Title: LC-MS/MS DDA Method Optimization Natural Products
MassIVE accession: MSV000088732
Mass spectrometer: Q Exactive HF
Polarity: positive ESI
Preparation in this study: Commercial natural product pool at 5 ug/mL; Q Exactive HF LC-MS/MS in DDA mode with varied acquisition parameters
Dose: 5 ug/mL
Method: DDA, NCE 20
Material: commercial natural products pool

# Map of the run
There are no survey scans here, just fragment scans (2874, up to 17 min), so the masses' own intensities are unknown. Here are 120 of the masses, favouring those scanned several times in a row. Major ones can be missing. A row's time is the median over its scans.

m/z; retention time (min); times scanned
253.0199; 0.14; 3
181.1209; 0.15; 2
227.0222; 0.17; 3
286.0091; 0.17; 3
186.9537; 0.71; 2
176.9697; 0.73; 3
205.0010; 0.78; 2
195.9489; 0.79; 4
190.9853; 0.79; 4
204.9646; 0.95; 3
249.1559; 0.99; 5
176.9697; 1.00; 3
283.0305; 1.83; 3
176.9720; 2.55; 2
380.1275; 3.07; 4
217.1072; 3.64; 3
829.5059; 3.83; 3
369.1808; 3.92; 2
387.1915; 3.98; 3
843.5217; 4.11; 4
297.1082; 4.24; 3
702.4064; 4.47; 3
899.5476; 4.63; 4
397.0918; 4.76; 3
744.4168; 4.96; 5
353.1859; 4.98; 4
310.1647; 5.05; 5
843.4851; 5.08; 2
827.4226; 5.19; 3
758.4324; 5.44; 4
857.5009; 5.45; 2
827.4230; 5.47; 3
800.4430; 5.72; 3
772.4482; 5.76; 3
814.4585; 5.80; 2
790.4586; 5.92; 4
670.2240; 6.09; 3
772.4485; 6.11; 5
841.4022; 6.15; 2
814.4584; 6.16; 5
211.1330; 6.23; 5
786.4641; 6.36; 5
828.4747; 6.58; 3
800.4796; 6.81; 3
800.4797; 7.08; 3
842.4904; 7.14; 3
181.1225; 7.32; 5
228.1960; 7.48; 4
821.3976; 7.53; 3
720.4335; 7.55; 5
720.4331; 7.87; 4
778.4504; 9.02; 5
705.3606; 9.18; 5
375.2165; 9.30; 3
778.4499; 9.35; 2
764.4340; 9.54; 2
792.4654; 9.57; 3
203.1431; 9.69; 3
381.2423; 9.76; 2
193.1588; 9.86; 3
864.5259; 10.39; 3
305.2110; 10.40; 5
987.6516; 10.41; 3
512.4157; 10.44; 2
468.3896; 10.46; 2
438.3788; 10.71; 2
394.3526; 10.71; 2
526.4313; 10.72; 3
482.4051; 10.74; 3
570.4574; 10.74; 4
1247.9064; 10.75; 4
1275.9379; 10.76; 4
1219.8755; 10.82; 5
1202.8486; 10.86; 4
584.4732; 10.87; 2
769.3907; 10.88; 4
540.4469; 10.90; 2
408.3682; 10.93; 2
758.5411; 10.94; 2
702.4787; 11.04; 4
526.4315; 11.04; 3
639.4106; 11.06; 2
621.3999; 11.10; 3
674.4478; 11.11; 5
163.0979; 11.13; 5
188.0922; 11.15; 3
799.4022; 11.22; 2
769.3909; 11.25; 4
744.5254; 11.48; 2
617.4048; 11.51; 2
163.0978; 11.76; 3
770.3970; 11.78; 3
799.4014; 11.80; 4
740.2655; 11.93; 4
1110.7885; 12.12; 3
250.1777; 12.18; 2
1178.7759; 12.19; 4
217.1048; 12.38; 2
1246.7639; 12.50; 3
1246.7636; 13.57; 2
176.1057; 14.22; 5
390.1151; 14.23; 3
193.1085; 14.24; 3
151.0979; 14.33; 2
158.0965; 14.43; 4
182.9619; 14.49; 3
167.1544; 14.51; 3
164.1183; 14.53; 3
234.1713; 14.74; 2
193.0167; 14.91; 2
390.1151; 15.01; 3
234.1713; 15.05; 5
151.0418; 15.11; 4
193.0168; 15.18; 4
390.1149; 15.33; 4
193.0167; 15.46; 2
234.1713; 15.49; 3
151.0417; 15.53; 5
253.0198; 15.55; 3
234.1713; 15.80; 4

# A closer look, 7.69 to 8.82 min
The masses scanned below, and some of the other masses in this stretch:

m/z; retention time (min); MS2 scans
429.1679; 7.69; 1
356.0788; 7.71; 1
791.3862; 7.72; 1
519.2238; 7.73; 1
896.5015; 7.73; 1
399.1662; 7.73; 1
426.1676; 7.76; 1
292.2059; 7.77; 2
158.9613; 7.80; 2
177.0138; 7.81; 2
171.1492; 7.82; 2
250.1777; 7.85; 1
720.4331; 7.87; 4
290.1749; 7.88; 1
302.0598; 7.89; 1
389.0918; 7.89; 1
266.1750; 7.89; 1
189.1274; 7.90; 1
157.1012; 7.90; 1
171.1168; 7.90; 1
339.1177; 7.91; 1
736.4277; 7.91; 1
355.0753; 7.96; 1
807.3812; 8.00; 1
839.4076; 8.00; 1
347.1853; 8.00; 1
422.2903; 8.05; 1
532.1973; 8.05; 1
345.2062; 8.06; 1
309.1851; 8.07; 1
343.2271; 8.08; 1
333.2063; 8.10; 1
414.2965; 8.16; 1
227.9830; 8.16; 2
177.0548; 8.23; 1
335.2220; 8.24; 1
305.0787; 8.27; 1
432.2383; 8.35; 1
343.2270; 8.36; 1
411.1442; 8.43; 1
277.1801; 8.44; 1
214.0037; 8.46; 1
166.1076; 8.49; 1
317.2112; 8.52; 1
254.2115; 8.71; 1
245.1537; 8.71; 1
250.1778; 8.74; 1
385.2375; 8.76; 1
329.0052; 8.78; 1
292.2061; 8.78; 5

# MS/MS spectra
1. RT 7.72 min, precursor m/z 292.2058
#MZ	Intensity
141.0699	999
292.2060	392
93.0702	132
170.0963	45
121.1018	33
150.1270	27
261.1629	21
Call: Ion formula C21H26N+; adduct and structure open. Confidence 1.00. Class: Naphthalenes.
Annotated peaks:
  292.2060: C21H26N+ precursor
  170.0963: C12H12N+ loss of C9H14
  141.0699: C11H9+ loss of C10H17N
  93.0702: C7H9+ loss of C14H17N

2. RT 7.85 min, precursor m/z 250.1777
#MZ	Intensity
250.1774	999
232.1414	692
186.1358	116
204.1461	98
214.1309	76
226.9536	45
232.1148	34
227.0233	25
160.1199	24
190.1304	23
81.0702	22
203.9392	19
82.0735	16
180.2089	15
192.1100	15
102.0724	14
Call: Ion formula C13H25NNaO2+; adduct and structure open. Another ion of the same compound would help confirm this.

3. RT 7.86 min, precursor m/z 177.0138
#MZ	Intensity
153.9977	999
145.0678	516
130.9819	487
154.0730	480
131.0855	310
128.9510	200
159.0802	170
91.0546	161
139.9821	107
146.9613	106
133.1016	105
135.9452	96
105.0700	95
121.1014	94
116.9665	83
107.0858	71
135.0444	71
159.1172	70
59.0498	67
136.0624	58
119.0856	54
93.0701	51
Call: Reads as inorganic or metal-containing ion. This scan alone may not settle the call. Confidence 0.78.

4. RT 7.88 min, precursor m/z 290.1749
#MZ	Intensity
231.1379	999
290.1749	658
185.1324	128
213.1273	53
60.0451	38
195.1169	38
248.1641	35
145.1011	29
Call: Ion formula C17H24NO3+; adduct and structure open. Confidence 1.00.
Annotated peaks:
  290.1749: C17H24NO3+ precursor
  231.1379: C15H19O2+ loss of C2H5NO
  213.1273: C15H17O+ loss of C2H7NO2
  185.1324: C14H17+ loss of C3H7NO3

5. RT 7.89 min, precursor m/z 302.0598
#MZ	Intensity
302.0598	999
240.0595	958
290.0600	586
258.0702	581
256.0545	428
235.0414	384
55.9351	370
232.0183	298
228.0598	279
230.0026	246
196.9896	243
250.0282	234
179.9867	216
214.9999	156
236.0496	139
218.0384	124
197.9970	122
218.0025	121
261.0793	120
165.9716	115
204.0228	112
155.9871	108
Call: Probably not a sample metabolite as such: iron adduct ion, FeC15H18O3+. Confidence 0.80.

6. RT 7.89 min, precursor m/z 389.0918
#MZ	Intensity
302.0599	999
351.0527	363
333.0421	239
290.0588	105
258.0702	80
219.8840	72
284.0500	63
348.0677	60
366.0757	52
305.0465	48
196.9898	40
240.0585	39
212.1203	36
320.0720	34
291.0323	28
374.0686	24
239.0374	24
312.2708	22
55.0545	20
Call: Probably not a sample metabolite as such: iron adduct ion, FeC18H23NO5+. This scan alone may not settle the call. Confidence 0.75.

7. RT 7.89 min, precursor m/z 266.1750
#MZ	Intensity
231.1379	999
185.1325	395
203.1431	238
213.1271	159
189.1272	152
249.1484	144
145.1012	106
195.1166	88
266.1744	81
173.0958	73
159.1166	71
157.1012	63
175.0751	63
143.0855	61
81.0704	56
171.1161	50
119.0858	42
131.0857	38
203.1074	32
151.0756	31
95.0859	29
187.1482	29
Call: Ion C15H24NO3+, likely [M+NH4]+ of C15H20O3; structure open. Confidence 0.97. Class: Prenol lipids.
Ranked candidates for C15H20O3 [M+NH4]+:
  parthenolide, C=C1C(=O)OC2C1CCC(C)=CCCC1(C)OC21: 0.25
  C=C1C(=O)OC2CC(C)C(CCC(C)=O)=CCC12: 0.04
  not listed: 0.71
Annotated peaks:
  266.1744: C15H24NO3+ precursor
  249.1484: C15H21O3+ loss of NH3
  231.1379: C15H19O2+ loss of H2O + NH3
  213.1271: C15H17O+ loss of 2 H2O + NH3
  203.1431: C14H19O+ loss of CH5NO2
  195.1166: C15H15+
  189.1272: C13H17O+ loss of C2H7NO2
  185.1325: C14H17+
  173.0958: C12H13O+
  171.1161: C13H15+
  159.1166: C12H15+ loss of C3H9NO3
  157.1012: C12H13+
  145.1012: C11H13+ loss of C4H11NO3
  143.0855: C11H11+
  119.0858: C9H11+ loss of C6H13NO3
  81.0704: C6H9+ loss of C9H15NO3

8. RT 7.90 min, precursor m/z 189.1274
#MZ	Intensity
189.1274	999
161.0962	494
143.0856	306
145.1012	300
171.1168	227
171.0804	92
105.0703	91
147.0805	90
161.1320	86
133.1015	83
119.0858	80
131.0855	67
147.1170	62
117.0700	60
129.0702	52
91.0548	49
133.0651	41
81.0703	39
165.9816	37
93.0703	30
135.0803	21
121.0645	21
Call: Ion formula C13H17O+; adduct and structure open. Confidence 1.00.
Annotated peaks:
  189.1274: C13H17O+ precursor
  171.1168: C13H15+ loss of H2O
  161.1320: C12H17+ loss of CO
  161.0962: C11H13O+ loss of C2H4
  147.1170: C11H15+ loss of C2H2O
  147.0805: C10H11O+ loss of C3H6
  145.1012: C11H13+ loss of C2H4O
  143.0856: C11H11+ loss of C2H6O
  135.0803: C9H11O+ loss of C4H6
  133.1015: C10H13+ loss of C3H4O
  133.0651: C9H9O+ loss of C4H8
  131.0855: C10H11+ loss of C3H6O
  129.0702: C10H9+ loss of C3H8O
  121.0645: C8H9O+ loss of C5H8
  119.0858: C9H11+ loss of C4H6O
  117.0700: C9H9+ loss of C4H8O
  105.0703: C8H9+ loss of C5H8O
  93.0703: C7H9+ loss of C6H8O
  91.0548: C7H7+ loss of C6H10O
  81.0703: C6H9+ loss of C7H8O

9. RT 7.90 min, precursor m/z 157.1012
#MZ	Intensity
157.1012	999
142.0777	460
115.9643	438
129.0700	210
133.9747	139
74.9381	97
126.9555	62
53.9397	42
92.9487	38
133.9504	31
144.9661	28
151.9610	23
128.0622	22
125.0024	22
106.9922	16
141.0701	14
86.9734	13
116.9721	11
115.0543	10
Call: Best ion formula, uncertain: C12H13+.

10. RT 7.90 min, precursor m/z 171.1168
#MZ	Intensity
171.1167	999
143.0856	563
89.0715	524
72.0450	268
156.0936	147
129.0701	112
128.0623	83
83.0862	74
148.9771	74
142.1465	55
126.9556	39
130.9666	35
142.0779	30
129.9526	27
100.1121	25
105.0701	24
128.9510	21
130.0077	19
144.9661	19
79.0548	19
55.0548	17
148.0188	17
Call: Ion formula C13H15+; adduct and structure open. This scan alone may not settle the call. Confidence 0.96.
Annotated peaks:
  171.1167: C13H15+ precursor
  156.0936: C12H12+•
  143.0856: C11H11+ loss of C2H4
  129.0701: C10H9+ loss of C3H6
  128.0623: C10H8+•
  105.0701: C8H9+ loss of C5H6
  83.0862: C6H11+ loss of C7H4

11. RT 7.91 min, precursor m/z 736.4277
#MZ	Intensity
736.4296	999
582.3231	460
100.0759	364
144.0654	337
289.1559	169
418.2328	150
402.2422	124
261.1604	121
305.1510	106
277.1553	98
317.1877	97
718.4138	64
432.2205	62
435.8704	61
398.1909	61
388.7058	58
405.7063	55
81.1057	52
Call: Ion C40H58N5O8+, likely [M+H]+ of C40H57N5O8; structure open. Confidence 0.71.
Ranked candidates for C40H57N5O8 [M+H]+:
  CC(C)CC(NC(=O)C(Cc1ccccc1)NC(=O)C(NC(=O)C(CCc1ccccc1)NC(=O)CN1CCOCC1)C(O)C(C)C)C(=O)C1(C)CO1 (in silico): 0.06
  CC(C)CC(NC(=O)C(CCc1ccccc1)NC(=O)CN1CCOCC1)C(=O)NC(Cc1ccccc1)C(=O)NC(CC(C)C)C(=O)C1(CO)CO1: 0.05
  CC(C)CC(NC(=O)C(CCc1ccccc1)NC(=O)C[N+]1([O-])CCOCC1)C(=O)NC(Cc1ccccc1)C(=O)NC(CC(C)C)C(=O)C1(C)CO1 (in silico): 0.03
  CC(C)CC(NC(=O)C(CCc1ccccc1)NC(=O)CN1CCOCC1)C(=O)NC(C(=O)NC(CC(C)C)C(=O)C1(C)CO1)C(O)c1ccccc1 (in silico): 0.03
  not listed: 0.83
Annotated peaks:
  736.4296: C40H58N5O8+ precursor
  582.3231: C37H44NO5+
  432.2205: C18H32N4O8+•
  418.2328: C22H32N3O5+
  402.2422: C27H32NO2+
  398.1909: C30H24N+
  277.1553: C15H21N2O3+
  261.1604: C15H21N2O2+
  144.0654: C6H10NO3+
  100.0759: C5H10NO+

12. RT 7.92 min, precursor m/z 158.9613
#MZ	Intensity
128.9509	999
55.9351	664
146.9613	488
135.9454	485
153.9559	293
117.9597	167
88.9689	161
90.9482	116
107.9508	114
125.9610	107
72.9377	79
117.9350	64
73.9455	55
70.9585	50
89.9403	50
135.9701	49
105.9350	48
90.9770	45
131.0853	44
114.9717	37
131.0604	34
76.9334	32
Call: Reads as salt cluster ion. Confidence 0.80.

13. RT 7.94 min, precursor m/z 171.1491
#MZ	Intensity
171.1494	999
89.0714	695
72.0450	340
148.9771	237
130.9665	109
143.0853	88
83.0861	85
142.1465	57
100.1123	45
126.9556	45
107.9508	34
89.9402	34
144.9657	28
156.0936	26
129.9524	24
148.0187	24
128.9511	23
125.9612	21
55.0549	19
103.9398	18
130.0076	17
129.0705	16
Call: Ion C9H19N2O+, likely [M+H]+ of C9H18N2O; structure open. Confidence 0.91.
Ranked candidates for C9H18N2O [M+H]+:
  3-Cyclohexyl-1,1-dimethylurea, CN(C)C(=O)NC1CCCCC1: 0.27
  not listed: 0.73
Annotated peaks:
  171.1494: C9H19N2O+ precursor
  100.1123: C6H14N+ loss of C3H5NO
  89.0714: C3H9N2O+ loss of C6H10
  83.0861: C6H11+ loss of C3H8N2O
  72.0450: C3H6NO+ loss of C6H13N

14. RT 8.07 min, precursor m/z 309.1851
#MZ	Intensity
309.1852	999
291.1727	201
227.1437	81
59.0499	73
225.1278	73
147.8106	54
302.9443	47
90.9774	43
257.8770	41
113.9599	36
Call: Ion formula C21H25O2+; adduct and structure open. This scan alone may not settle the call.

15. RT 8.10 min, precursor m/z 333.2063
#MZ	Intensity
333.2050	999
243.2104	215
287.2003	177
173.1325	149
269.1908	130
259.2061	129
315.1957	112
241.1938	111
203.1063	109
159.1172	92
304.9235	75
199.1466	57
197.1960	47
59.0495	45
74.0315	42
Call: Ion C20H29O4+, likely [M+H]+ of C20H28O4; structure open. Confidence 0.89.
Annotated peaks:
  333.2050: C20H29O4+ precursor
  315.1957: C20H27O3+ loss of H2O
  287.2003: C19H27O2+ loss of CH2O2
  269.1908: C19H25O+ loss of CH2O2 + H2O
  259.2061: C18H27O+ loss of C2H2O3
  243.2104: C18H27+ loss of C2H2O4
  203.1063: C13H15O2+ loss of C7H14O2
  173.1325: C13H17+ loss of C7H12O4
  159.1172: C12H15+ loss of C8H14O4
  59.0495: C3H7O+

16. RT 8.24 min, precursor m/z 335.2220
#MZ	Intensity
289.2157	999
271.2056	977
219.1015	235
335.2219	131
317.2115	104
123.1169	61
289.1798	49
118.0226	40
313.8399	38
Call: Ion C20H31O4+, likely [M+H]+ of C20H30O4; structure open. Confidence 0.71.
Ranked candidates for C20H30O4 [M+H]+:
  CC(C)C1(O)C=C2C(=O)CC3C(C)(C(=O)O)CCCC3(C)C2CC1: 0.27
  8alpha-8-Hydroxy-12-oxo-13-abieten-18-oic acid, CC(C)C1=CC2(O)CCC3C(C)(C(=O)O)CCCC3(C)C2CC1=O: 0.05
  CC1(C(=O)O)CCCC2(C)C3CCC4CC3(CCC12)CC4C(=O)O: 0.04
  C=CC1(C)CC(O)C2(CCC3C(C)(C(=O)O)CCCC3(C)C2=O)C1: 0.04
  not listed: 0.60
Annotated peaks:
  335.2219: C20H31O4+ precursor
  317.2115: C20H29O3+ loss of H2O
  289.2157: C19H29O2+ loss of CH2O2
  289.1798: C18H25O3+ loss of C2H6O
  271.2056: C19H27O+ loss of CH2O2 + H2O
  219.1015: C13H15O3+ loss of C7H16O
  123.1169: C9H15+

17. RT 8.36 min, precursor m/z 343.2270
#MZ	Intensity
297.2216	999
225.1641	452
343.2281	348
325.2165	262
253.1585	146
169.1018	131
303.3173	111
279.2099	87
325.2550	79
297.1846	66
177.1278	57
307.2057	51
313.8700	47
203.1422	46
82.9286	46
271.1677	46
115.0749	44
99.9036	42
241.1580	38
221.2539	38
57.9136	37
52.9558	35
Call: Ion formula C22H31O3+; adduct and structure open. Confidence 1.00.
Annotated peaks:
  343.2281: C22H31O3+ precursor
  325.2165: C22H29O2+ loss of H2O
  307.2057: C22H27O+ loss of 2 H2O
  297.2216: C21H29O+ loss of CH2O2
  297.1846: C20H25O2+ loss of C2H6O
  253.1585: C18H21O+ loss of C4H10O2
  225.1641: C17H21+ loss of C5H10O3
  177.1278: C12H17O+ loss of C10H14O2
  169.1018: C13H13+ loss of C9H18O3
  115.0749: C6H11O2+

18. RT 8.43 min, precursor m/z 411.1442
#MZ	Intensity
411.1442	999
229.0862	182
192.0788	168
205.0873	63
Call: Tentatively Amorphigenin, C=C(CO)C1Cc2c(ccc3c2OC2COc4cc(OC)c(OC)cc4C2C3=O)O1 or a related isomer (C23H22O7, [M+H]+). Confidence 0.54. Class: Isoflavonoids.
Annotated peaks:
  411.1442: C23H23O7+ precursor
  229.0862: C14H13O3+ loss of C9H10O4
  192.0788: C11H12O3+•

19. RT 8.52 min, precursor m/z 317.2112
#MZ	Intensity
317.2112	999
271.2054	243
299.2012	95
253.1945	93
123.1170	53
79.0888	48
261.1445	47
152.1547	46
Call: Ion formula C20H29O3+; adduct and structure open. Confidence 1.00.
Annotated peaks:
  317.2112: C20H29O3+ precursor
  299.2012: C20H27O2+ loss of H2O
  271.2054: C19H27O+ loss of CH2O2
  253.1945: C19H25+ loss of CH2O2 + H2O
  123.1170: C9H15+ loss of C11H14O3

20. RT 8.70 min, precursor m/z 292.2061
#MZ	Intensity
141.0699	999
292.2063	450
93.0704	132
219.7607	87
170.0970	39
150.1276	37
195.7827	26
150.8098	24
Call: Ion formula C21H26N+; adduct and structure open. Confidence 1.00.
Annotated peaks:
  292.2063: C21H26N+ precursor
  141.0699: C11H9+ loss of C10H17N
  93.0704: C7H9+ loss of C14H17N

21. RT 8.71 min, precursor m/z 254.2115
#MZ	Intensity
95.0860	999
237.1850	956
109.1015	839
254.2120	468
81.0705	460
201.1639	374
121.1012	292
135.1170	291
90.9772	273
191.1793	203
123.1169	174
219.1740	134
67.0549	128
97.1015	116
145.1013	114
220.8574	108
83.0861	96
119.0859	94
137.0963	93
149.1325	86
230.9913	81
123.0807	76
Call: Ion formula C15H28NO2+; adduct and structure open. Confidence 0.97.
Annotated peaks:
  254.2120: C15H28NO2+ precursor
  237.1850: C15H25O2+ loss of NH3
  219.1740: C15H23O+ loss of H2O + NH3
  201.1639: C15H21+ loss of 2 H2O + NH3
  191.1793: C14H23+ loss of CH5NO2
  149.1325: C11H17+ loss of C4H11NO2
  137.0963: C9H13O+ loss of C6H15NO
  135.1170: C10H15+ loss of C5H13NO2
  123.1169: C9H15+ loss of C6H13NO2
  123.0807: C8H11O+ loss of C7H17NO
  121.1012: C9H13+ loss of C6H15NO2
  119.0859: C9H11+
  109.1015: C8H13+ loss of C7H15NO2
  97.1015: C7H13+ loss of C8H15NO2
  95.0860: C7H11+ loss of C8H17NO2
  83.0861: C6H11+ loss of C9H17NO2
  81.0705: C6H9+ loss of C9H19NO2
  67.0549: C5H7+ loss of C10H21NO2

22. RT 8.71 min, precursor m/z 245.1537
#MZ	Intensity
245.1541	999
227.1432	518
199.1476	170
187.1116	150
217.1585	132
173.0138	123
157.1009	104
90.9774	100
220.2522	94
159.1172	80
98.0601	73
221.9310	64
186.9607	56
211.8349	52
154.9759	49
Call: Ion formula C16H21O2+; adduct and structure open. Confidence 0.99.
Annotated peaks:
  245.1541: C16H21O2+ precursor
  227.1432: C16H19O+ loss of H2O
  217.1585: C15H21O+ loss of CO
  199.1476: C15H19+ loss of CH2O2
  187.1116: C13H15O+ loss of C3H6O
  159.1172: C12H15+ loss of C4H6O2
  157.1009: C12H13+ loss of C4H8O2

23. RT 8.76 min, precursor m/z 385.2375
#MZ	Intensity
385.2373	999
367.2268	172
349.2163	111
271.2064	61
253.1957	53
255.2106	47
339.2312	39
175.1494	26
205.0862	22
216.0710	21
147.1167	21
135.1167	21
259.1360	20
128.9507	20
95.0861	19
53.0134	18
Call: Ion formula C24H33O4+; adduct and structure open. Confidence 1.00. Class: Steroids and steroid derivatives.
Annotated peaks:
  385.2373: C24H33O4+ precursor
  367.2268: C24H31O3+ loss of H2O
  349.2163: C24H29O2+ loss of 2 H2O
  339.2312: C23H31O2+ loss of CH2O2
  271.2064: C19H27O+ loss of C5H6O3
  255.2106: C19H27+ loss of C5H6O4
  253.1957: C19H25+ loss of C5H8O4
  205.0862: C12H13O3+ loss of C12H20O
  147.1167: C11H15+
  135.1167: C10H15+
  95.0861: C7H11+

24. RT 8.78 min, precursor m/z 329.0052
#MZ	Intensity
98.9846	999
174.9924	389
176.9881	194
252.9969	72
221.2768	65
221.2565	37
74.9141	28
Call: Best ion formula, uncertain: C9H19Cl3O4P+. What was isolated is the M+2 isotope of that ion.

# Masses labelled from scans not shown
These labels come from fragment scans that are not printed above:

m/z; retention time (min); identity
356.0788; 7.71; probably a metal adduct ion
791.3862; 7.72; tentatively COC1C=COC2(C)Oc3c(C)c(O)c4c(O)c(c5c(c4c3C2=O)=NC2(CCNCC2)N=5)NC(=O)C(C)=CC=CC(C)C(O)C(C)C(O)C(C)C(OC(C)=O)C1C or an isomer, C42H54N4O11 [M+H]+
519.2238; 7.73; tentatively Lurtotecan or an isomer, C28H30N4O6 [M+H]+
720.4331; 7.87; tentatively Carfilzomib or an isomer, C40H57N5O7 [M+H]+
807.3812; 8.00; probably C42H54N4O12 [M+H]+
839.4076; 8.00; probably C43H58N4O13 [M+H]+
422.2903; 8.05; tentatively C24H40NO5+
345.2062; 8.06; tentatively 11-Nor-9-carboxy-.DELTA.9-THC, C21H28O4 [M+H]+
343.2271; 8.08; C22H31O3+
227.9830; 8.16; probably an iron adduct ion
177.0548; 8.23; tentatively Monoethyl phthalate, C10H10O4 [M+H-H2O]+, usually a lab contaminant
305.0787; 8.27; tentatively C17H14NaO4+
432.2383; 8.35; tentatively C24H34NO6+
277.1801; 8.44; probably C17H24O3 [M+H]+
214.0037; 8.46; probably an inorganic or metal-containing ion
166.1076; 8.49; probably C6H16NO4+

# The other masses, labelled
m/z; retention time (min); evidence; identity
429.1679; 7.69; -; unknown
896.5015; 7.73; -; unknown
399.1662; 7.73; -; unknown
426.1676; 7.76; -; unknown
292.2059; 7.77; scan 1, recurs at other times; C21H26N+ (perhaps background, or a peak's tail)
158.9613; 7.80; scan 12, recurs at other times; probably a salt cluster ion (perhaps background, or a peak's tail)
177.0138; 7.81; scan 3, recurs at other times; probably an inorganic or metal-containing ion (perhaps background, or a peak's tail)
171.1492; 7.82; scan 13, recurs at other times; probably C9H18N2O [M+H]+ (perhaps background, or a peak's tail)
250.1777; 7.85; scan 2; probably C13H25NNaO2+
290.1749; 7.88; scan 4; C17H24NO3+
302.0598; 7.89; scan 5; probably an iron adduct ion
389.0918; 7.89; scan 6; probably an iron adduct ion
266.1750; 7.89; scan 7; probably C15H20O3 [M+NH4]+
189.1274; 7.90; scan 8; C13H17O+
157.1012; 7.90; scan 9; tentatively C12H13+
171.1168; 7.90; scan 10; probably C13H15+
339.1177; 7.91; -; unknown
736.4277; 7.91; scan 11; probably C40H57N5O8 [M+H]+
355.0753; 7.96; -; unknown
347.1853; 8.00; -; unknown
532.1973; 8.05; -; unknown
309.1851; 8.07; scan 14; probably C21H25O2+
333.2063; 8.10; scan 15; probably C20H28O4 [M+H]+
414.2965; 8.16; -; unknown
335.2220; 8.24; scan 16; probably C20H30O4 [M+H]+
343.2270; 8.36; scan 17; C22H31O3+
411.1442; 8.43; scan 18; tentatively Amorphigenin or an isomer, C23H22O7 [M+H]+
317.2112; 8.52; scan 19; C20H29O3+
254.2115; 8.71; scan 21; C15H28NO2+
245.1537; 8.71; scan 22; C16H21O2+
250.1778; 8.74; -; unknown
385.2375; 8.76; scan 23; C24H33O4+
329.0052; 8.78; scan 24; perhaps an isotope peak of C9H19Cl3O4P+
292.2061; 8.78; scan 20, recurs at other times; C21H26N+ (perhaps background, or a peak's tail)